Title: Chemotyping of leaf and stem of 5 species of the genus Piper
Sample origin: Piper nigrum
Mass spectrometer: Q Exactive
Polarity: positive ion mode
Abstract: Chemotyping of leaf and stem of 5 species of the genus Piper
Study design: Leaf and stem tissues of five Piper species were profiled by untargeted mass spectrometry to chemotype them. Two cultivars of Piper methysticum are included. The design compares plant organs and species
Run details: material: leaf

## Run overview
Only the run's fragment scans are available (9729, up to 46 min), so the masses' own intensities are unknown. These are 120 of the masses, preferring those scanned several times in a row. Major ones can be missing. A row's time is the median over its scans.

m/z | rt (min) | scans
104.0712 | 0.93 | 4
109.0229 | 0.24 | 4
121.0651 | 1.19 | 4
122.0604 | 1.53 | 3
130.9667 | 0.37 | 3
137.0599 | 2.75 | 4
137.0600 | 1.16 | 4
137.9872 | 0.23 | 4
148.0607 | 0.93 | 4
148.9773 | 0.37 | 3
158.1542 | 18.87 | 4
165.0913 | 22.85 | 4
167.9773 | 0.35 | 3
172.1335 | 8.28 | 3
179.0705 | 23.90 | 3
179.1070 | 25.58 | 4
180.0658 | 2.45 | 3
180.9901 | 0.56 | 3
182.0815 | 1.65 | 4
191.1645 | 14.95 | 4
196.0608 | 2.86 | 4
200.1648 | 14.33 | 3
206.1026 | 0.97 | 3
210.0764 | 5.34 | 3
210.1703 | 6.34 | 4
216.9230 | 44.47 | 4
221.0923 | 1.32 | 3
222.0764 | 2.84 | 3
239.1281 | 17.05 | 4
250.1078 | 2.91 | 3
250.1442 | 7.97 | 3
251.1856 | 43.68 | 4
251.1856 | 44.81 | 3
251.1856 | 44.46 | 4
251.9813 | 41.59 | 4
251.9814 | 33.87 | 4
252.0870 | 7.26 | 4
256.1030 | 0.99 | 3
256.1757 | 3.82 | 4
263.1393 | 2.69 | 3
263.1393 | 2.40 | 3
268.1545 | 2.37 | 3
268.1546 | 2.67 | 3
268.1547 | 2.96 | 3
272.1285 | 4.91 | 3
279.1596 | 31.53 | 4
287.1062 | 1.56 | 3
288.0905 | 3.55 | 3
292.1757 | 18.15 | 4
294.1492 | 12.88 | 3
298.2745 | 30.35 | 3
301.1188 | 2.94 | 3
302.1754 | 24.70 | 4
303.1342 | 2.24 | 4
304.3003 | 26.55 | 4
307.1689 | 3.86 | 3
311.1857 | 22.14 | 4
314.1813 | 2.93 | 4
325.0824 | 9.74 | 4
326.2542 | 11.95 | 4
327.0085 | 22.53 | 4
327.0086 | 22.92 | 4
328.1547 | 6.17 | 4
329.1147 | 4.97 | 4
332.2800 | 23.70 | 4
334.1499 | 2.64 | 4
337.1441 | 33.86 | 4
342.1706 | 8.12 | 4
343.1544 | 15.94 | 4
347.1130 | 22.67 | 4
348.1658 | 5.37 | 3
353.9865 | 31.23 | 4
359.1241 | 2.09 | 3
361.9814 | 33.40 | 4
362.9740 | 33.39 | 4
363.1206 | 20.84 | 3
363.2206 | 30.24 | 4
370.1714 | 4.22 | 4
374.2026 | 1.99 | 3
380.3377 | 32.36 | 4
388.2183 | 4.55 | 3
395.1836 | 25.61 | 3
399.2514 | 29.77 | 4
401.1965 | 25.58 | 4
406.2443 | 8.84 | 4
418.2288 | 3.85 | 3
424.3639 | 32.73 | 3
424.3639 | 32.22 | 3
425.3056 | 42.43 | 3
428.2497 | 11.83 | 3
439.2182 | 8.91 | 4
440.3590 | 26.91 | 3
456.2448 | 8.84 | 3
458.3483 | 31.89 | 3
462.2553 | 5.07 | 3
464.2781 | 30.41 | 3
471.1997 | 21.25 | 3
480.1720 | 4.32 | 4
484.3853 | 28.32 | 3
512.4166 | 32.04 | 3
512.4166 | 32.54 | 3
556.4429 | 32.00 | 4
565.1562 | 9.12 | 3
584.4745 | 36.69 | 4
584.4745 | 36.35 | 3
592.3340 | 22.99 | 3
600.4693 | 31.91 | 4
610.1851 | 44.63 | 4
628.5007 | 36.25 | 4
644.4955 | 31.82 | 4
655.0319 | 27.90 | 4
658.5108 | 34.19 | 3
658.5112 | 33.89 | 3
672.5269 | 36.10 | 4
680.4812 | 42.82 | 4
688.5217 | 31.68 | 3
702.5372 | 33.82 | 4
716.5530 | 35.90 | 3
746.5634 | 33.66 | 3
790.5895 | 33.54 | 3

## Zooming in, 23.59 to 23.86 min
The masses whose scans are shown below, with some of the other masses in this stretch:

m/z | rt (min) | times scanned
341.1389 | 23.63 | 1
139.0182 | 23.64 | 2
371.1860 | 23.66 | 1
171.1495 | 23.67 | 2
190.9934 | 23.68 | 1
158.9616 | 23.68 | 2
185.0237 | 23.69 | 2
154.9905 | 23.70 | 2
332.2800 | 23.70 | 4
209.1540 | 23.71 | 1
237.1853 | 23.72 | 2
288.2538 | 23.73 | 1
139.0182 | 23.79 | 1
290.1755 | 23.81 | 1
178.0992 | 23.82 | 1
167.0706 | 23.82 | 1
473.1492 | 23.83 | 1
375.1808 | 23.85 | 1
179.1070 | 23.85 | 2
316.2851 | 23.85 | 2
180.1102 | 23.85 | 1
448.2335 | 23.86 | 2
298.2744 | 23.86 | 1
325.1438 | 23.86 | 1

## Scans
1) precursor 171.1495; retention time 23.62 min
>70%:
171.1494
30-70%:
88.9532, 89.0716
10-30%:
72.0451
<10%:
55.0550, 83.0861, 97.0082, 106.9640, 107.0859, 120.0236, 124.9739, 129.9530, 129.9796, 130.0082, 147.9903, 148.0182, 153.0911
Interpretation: [M+H]+ of C9H18N2O; best candidate, uncertain: 3-Cyclohexyl-1,1-dimethylurea, CN(C)C(=O)NC1CCCCC1. Estimated probability 0.52.
Candidates for C9H18N2O [M+H]+, with the chance of each: 0.52 3-Cyclohexyl-1,1-dimethylurea, CN(C)C(=O)NC1CCCCC1 | 0.48 not listed
Peaks: 72.0451 C3H6NO+ (C6H13N lost) | 83.0861 C6H11+ (C3H8N2O lost) | 89.0716 C3H9N2O+ (C6H10 lost) | 171.1494 C9H19N2O+ precursor

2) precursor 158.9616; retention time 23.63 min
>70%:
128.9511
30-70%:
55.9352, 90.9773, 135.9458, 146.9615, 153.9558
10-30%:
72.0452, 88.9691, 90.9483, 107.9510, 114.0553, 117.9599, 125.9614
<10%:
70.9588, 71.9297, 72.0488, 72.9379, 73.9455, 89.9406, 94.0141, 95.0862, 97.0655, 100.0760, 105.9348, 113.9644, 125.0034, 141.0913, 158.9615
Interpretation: Likely salt cluster ion. Estimated probability 0.80.

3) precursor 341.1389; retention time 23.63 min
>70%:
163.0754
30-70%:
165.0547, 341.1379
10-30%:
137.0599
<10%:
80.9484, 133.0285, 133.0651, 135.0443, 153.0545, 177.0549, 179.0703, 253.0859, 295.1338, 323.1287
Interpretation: Composition C20H21O5+; not identified further. Estimated probability 1.00.
Peaks: 133.0285 C8H5O2+ | 133.0651 C9H9O+ | 135.0443 C8H7O2+ | 137.0599 C8H9O2+ | 163.0754 C10H11O2+ (C10H10O3 lost) | 165.0547 C9H9O3+ (C11H12O2 lost) | 177.0549 C10H9O3+ (C10H12O2 lost) | 179.0703 C10H11O3+ (C10H10O2 lost) | 253.0859 C16H13O3+ (C4H8O2 lost) | 323.1287 C20H19O4+ (H2O lost) | 341.1379 C20H21O5+ precursor

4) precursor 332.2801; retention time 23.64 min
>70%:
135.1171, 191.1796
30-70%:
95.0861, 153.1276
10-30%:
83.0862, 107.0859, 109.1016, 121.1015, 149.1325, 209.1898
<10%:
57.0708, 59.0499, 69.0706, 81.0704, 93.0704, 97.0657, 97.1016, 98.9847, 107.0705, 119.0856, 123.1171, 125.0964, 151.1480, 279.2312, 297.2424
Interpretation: C18H38NO4+; most likely C18H34O4 as [M+NH4]+. No structure assigned. Estimated probability 0.89.
Candidates for C18H34O4 [M+NH4]+, with the chance of each: 0.29 CC(C)CC(C)(C#CC(C)(CC(C)C)OCCO)OCCO | 0.71 not listed
Peaks: 57.0708 C4H9+ | 69.0706 C5H9+ | 81.0704 C6H9+ | 83.0862 C6H11+ | 93.0704 C7H9+ | 95.0861 C7H11+ | 97.0657 C6H9O+ | 97.1016 C7H13+ | 107.0859 C8H11+ | 109.1016 C8H13+ | 121.1015 C9H13+ | 123.1171 C9H15+ | 125.0964 C8H13O+ | 135.1171 C10H15+ | 149.1325 C11H17+ | 153.1276 C10H17O+ | 297.2424 C18H33O3+ (H2O + NH3 lost)

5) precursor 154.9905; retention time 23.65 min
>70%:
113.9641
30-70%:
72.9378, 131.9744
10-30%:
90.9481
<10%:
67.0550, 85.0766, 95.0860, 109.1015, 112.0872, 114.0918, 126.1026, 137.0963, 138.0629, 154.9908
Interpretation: Likely inorganic or metal-containing ion. Estimated probability 0.80.

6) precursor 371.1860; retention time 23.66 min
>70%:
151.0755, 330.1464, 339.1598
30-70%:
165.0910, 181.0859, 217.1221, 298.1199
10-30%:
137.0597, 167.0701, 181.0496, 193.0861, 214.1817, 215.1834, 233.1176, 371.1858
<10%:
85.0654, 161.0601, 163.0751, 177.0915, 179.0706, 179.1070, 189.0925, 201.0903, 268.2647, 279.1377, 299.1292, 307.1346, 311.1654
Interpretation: Composition C22H27O5+; not identified further. Estimated probability 0.98.
Peaks: 85.0654 C5H9O+ | 137.0597 C8H9O2+ | 151.0755 C9H11O2+ | 161.0601 C10H9O2+ | 163.0751 C10H11O2+ | 165.0910 C10H13O2+ | 167.0701 C9H11O3+ | 177.0915 C11H13O2+ (C11H14O3 lost) | 179.0706 C10H11O3+ (C12H16O2 lost) | 179.1070 C11H15O2+ (C11H12O3 lost) | 181.0496 C9H9O4+ (C13H18O lost) | 181.0859 C10H13O3+ (C12H14O2 lost) | 193.0861 C11H13O3+ (C11H14O2 lost) | 217.1221 C14H17O2+ (C8H10O3 lost) | 233.1176 C14H17O3+ (C8H10O2 lost) | 279.1377 C19H19O2+ (C3H8O3 lost) | 298.1199 C18H18O4+• | 299.1292 C18H19O4+ (C4H8O lost) | 311.1654 C20H23O3+ (C2H4O2 lost) | 330.1464 C19H22O5+• | 339.1598 C21H23O4+ (CH4O lost) | 371.1858 C22H27O5+ precursor

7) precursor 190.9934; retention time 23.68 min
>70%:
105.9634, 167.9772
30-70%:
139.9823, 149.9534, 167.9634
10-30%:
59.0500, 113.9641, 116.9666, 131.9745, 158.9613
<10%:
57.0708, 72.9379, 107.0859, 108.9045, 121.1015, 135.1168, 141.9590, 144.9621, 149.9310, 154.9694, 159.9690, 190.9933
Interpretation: Likely inorganic or metal-containing ion. Estimated probability 0.80.

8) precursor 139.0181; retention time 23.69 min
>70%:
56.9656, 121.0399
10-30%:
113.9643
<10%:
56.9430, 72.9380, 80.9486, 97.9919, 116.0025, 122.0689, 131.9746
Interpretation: Reads as calcium adduct ion (CaC4H7N2O+). Estimated probability 0.92.

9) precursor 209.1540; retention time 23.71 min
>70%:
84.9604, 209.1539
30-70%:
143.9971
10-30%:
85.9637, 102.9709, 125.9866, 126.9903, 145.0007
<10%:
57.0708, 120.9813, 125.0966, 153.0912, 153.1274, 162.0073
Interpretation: Best ion formula, uncertain: C13H21O2+. This spectrum alone may not be enough to confirm it. Some main peaks are unassigned, so the spectrum may be mixed.

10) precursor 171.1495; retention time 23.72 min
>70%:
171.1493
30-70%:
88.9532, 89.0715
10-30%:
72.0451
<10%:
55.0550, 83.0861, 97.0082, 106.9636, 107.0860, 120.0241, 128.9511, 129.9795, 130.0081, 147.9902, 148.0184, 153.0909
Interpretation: [M+H]+ of C9H18N2O; best candidate, uncertain: 3-Cyclohexyl-1,1-dimethylurea, CN(C)C(=O)NC1CCCCC1. Estimated probability 0.52.
Candidates for C9H18N2O [M+H]+, with the chance of each: 0.52 3-Cyclohexyl-1,1-dimethylurea, CN(C)C(=O)NC1CCCCC1 | 0.48 not listed
Peaks: 72.0451 C3H6NO+ (C6H13N lost) | 83.0861 C6H11+ (C3H8N2O lost) | 89.0715 C3H9N2O+ (C6H10 lost) | 171.1493 C9H19N2O+ precursor

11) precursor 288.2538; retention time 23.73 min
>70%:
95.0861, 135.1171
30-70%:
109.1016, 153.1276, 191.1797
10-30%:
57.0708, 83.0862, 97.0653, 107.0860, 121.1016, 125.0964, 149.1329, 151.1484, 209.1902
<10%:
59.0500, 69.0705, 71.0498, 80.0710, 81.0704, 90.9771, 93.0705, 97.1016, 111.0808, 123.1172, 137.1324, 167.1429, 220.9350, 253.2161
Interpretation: Composition C16H34NO3+; not identified further. Estimated probability 0.95.
Peaks: 57.0708 C4H9+ | 59.0500 C3H7O+ | 69.0705 C5H9+ | 81.0704 C6H9+ | 83.0862 C6H11+ | 93.0705 C7H9+ | 95.0861 C7H11+ | 97.0653 C6H9O+ | 107.0860 C8H11+ | 109.1016 C8H13+ | 121.1016 C9H13+ | 123.1172 C9H15+ | 125.0964 C8H13O+ | 135.1171 C10H15+ | 137.1324 C10H17+ | 149.1329 C11H17+ | 151.1484 C11H19+ | 153.1276 C10H17O+ | 191.1797 C14H23+ | 209.1902 C14H25O+ | 253.2161 C16H29O2+ (H2O + NH3 lost)

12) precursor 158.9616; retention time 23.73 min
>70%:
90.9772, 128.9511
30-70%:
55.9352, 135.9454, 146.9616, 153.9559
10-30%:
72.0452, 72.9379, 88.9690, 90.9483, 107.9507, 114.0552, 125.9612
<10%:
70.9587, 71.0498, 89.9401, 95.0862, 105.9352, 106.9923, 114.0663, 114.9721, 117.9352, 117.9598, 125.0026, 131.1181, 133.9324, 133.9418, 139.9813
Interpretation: Likely salt cluster ion. Estimated probability 0.80.

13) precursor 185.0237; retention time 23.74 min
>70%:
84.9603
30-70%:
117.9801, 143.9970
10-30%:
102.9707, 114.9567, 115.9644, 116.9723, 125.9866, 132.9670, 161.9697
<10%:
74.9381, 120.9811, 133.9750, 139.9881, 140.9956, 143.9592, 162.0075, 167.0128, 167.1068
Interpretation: Likely inorganic or metal-containing ion. Estimated probability 0.80.

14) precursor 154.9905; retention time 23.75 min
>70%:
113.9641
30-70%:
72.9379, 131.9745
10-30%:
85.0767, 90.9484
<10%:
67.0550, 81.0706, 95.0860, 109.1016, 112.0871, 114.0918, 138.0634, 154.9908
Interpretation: Likely inorganic or metal-containing ion. Estimated probability 0.80.

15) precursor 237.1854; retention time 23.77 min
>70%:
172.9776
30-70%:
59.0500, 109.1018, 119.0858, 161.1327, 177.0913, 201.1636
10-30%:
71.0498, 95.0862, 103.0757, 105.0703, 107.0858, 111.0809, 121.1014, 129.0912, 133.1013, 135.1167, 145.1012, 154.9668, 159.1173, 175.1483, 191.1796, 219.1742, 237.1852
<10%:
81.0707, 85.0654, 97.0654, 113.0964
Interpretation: C15H25O2+; most likely C15H24O2 as [M+H]+. No structure assigned. Estimated probability 0.83.
Peaks: 59.0500 C3H7O+ (C12H18O lost) | 71.0498 C4H7O+ (C11H18O lost) | 81.0707 C6H9+ (C9H16O2 lost) | 85.0654 C5H9O+ (C10H16O lost) | 95.0862 C7H11+ (C8H14O2 lost) | 97.0654 C6H9O+ (C9H16O lost) | 103.0757 C5H11O2+ (C10H14 lost) | 105.0703 C8H9+ (C7H16O2 lost) | 107.0858 C8H11+ (C7H14O2 lost) | 109.1018 C8H13+ (C7H12O2 lost) | 111.0809 C7H11O+ (C8H14O lost) | 113.0964 C7H13O+ (C8H12O lost) | 119.0858 C9H11+ (C6H14O2 lost) | 121.1014 C9H13+ (C6H12O2 lost) | 129.0912 C7H13O2+ (C8H12 lost) | 133.1013 C10H13+ (C5H12O2 lost) | 135.1167 C10H15+ (C5H10O2 lost) | 159.1173 C12H15+ | 161.1327 C12H17+ (C3H8O2 lost) | 175.1483 C13H19+ (C2H6O2 lost) | 191.1796 C14H23+ (CH2O2 lost) | 201.1636 C15H21+ (2 H2O lost) | 219.1742 C15H23O+ (H2O lost) | 237.1852 C15H25O2+ precursor

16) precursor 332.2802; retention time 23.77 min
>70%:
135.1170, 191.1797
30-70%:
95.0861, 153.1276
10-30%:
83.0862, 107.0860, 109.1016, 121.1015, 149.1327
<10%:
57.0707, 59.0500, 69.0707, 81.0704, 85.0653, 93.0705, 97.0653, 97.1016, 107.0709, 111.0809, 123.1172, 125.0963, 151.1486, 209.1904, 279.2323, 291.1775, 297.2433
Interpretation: C18H38NO4+; most likely C18H34O4 as [M+NH4]+. No structure assigned. Estimated probability 0.89.
Candidates for C18H34O4 [M+NH4]+, with the chance of each: 0.29 CC(C)CC(C)(C#CC(C)(CC(C)C)OCCO)OCCO | 0.71 not listed
Peaks: 57.0707 C4H9+ | 69.0707 C5H9+ | 83.0862 C6H11+ | 93.0705 C7H9+ | 95.0861 C7H11+ | 97.0653 C6H9O+ | 107.0709 C4H11O3+ | 107.0860 C8H11+ | 109.1016 C8H13+ | 121.1015 C9H13+ | 125.0963 C8H13O+ | 135.1170 C10H15+ | 149.1327 C11H17+ | 151.1486 C11H19+ | 153.1276 C10H17O+ | 279.2323 C18H31O2+ (2 H2O + NH3 lost) | 297.2433 C18H33O3+ (H2O + NH3 lost)

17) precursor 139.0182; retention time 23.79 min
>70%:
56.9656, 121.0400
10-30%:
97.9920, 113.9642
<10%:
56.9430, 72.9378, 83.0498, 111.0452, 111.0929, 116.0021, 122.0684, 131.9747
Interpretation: Reads as calcium adduct ion (CaC4H7N2O+). Estimated probability 0.92.

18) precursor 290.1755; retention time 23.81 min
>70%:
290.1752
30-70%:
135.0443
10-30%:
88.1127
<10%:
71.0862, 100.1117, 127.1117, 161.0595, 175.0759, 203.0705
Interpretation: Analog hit: N-Isobutyl-5-(1,3-benzodioxol-5-yl)-4-pentenamide | CC(C)CNC(=O)CCC=Cc1ccc2c(c1)OCO2 | [M+H]+ | delta +14.0157 | +CH2. Formula C17H23NO3, [M+H]+. Reads as one more CH2 (methylated form or homolog).
Peaks: 71.0862 C5H11+ | 88.1127 C5H14N+ | 100.1117 C6H14N+ (C11H10O3 lost) | 135.0443 C8H7O2+ (C9H17NO lost) | 161.0595 C10H9O2+ (C7H15NO lost) | 175.0759 C11H11O2+ (C6H13NO lost) | 203.0705 C12H11O3+ (C5H13N lost) | 290.1752 C17H24NO3+ precursor

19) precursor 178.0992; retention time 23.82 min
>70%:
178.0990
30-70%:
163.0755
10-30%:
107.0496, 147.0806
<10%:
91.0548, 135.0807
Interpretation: Fragments with one fitting formula: 135.0807 C9H11O+, 107.0496 C7H7O+.

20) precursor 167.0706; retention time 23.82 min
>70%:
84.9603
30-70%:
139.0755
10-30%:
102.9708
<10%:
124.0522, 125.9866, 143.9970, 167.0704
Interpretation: Best ion formula, uncertain: C9H11O3+. Some main peaks are unassigned, so the spectrum may be mixed.

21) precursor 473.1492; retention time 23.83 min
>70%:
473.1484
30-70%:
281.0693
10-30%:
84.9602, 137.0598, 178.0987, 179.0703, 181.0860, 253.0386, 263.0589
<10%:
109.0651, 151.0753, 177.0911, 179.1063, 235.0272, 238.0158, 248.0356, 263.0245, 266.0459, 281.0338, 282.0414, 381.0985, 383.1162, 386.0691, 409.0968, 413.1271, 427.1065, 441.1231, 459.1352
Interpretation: Mass differences fit CH4O to 441.1231, C2H6O to 427.1065, C2H4O2 to 413.1271. Fragments with one fitting formula: 109.0651 C7H9O+.

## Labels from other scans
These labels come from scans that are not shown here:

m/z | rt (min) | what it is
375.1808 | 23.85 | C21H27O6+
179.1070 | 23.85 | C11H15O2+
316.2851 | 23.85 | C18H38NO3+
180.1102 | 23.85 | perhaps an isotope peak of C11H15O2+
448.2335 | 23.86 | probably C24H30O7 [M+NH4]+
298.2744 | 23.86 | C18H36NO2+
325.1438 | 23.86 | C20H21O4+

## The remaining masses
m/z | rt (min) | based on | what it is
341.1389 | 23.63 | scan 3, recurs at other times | C20H21O5+ (perhaps background, or a peak's tail)
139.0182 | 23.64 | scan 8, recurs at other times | probably a calcium adduct ion (perhaps background, or a peak's tail)
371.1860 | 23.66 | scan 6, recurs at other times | C22H27O5+ (perhaps background, or a peak's tail)
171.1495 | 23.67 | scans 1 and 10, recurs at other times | tentatively 3-Cyclohexyl-1,1-dimethylurea, C9H18N2O [M+H]+ (perhaps background, or a peak's tail)
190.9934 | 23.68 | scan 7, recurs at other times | probably an inorganic or metal-containing ion (perhaps background, or a peak's tail)
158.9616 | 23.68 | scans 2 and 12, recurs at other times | probably a salt cluster ion (perhaps background, or a peak's tail)
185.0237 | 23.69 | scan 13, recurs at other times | probably an inorganic or metal-containing ion (perhaps background, or a peak's tail)
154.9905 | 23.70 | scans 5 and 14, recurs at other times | probably an inorganic or metal-containing ion (perhaps background, or a peak's tail)
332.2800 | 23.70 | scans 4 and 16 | probably C18H34O4 [M+NH4]+
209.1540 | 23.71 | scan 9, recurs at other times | tentatively C13H21O2+ (the spectrum may be mixed) (perhaps background, or a peak's tail)
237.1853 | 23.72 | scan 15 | probably C15H24O2 [M+H]+
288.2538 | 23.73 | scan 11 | C16H34NO3+
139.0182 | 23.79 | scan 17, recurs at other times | probably a calcium adduct ion (perhaps background, or a peak's tail)
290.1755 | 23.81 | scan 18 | probably C17H23NO3 [M+H]+
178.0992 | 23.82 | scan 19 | unlabelled
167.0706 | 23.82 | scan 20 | tentatively C9H11O3+ (the spectrum may be mixed)
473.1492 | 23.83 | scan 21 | unlabelled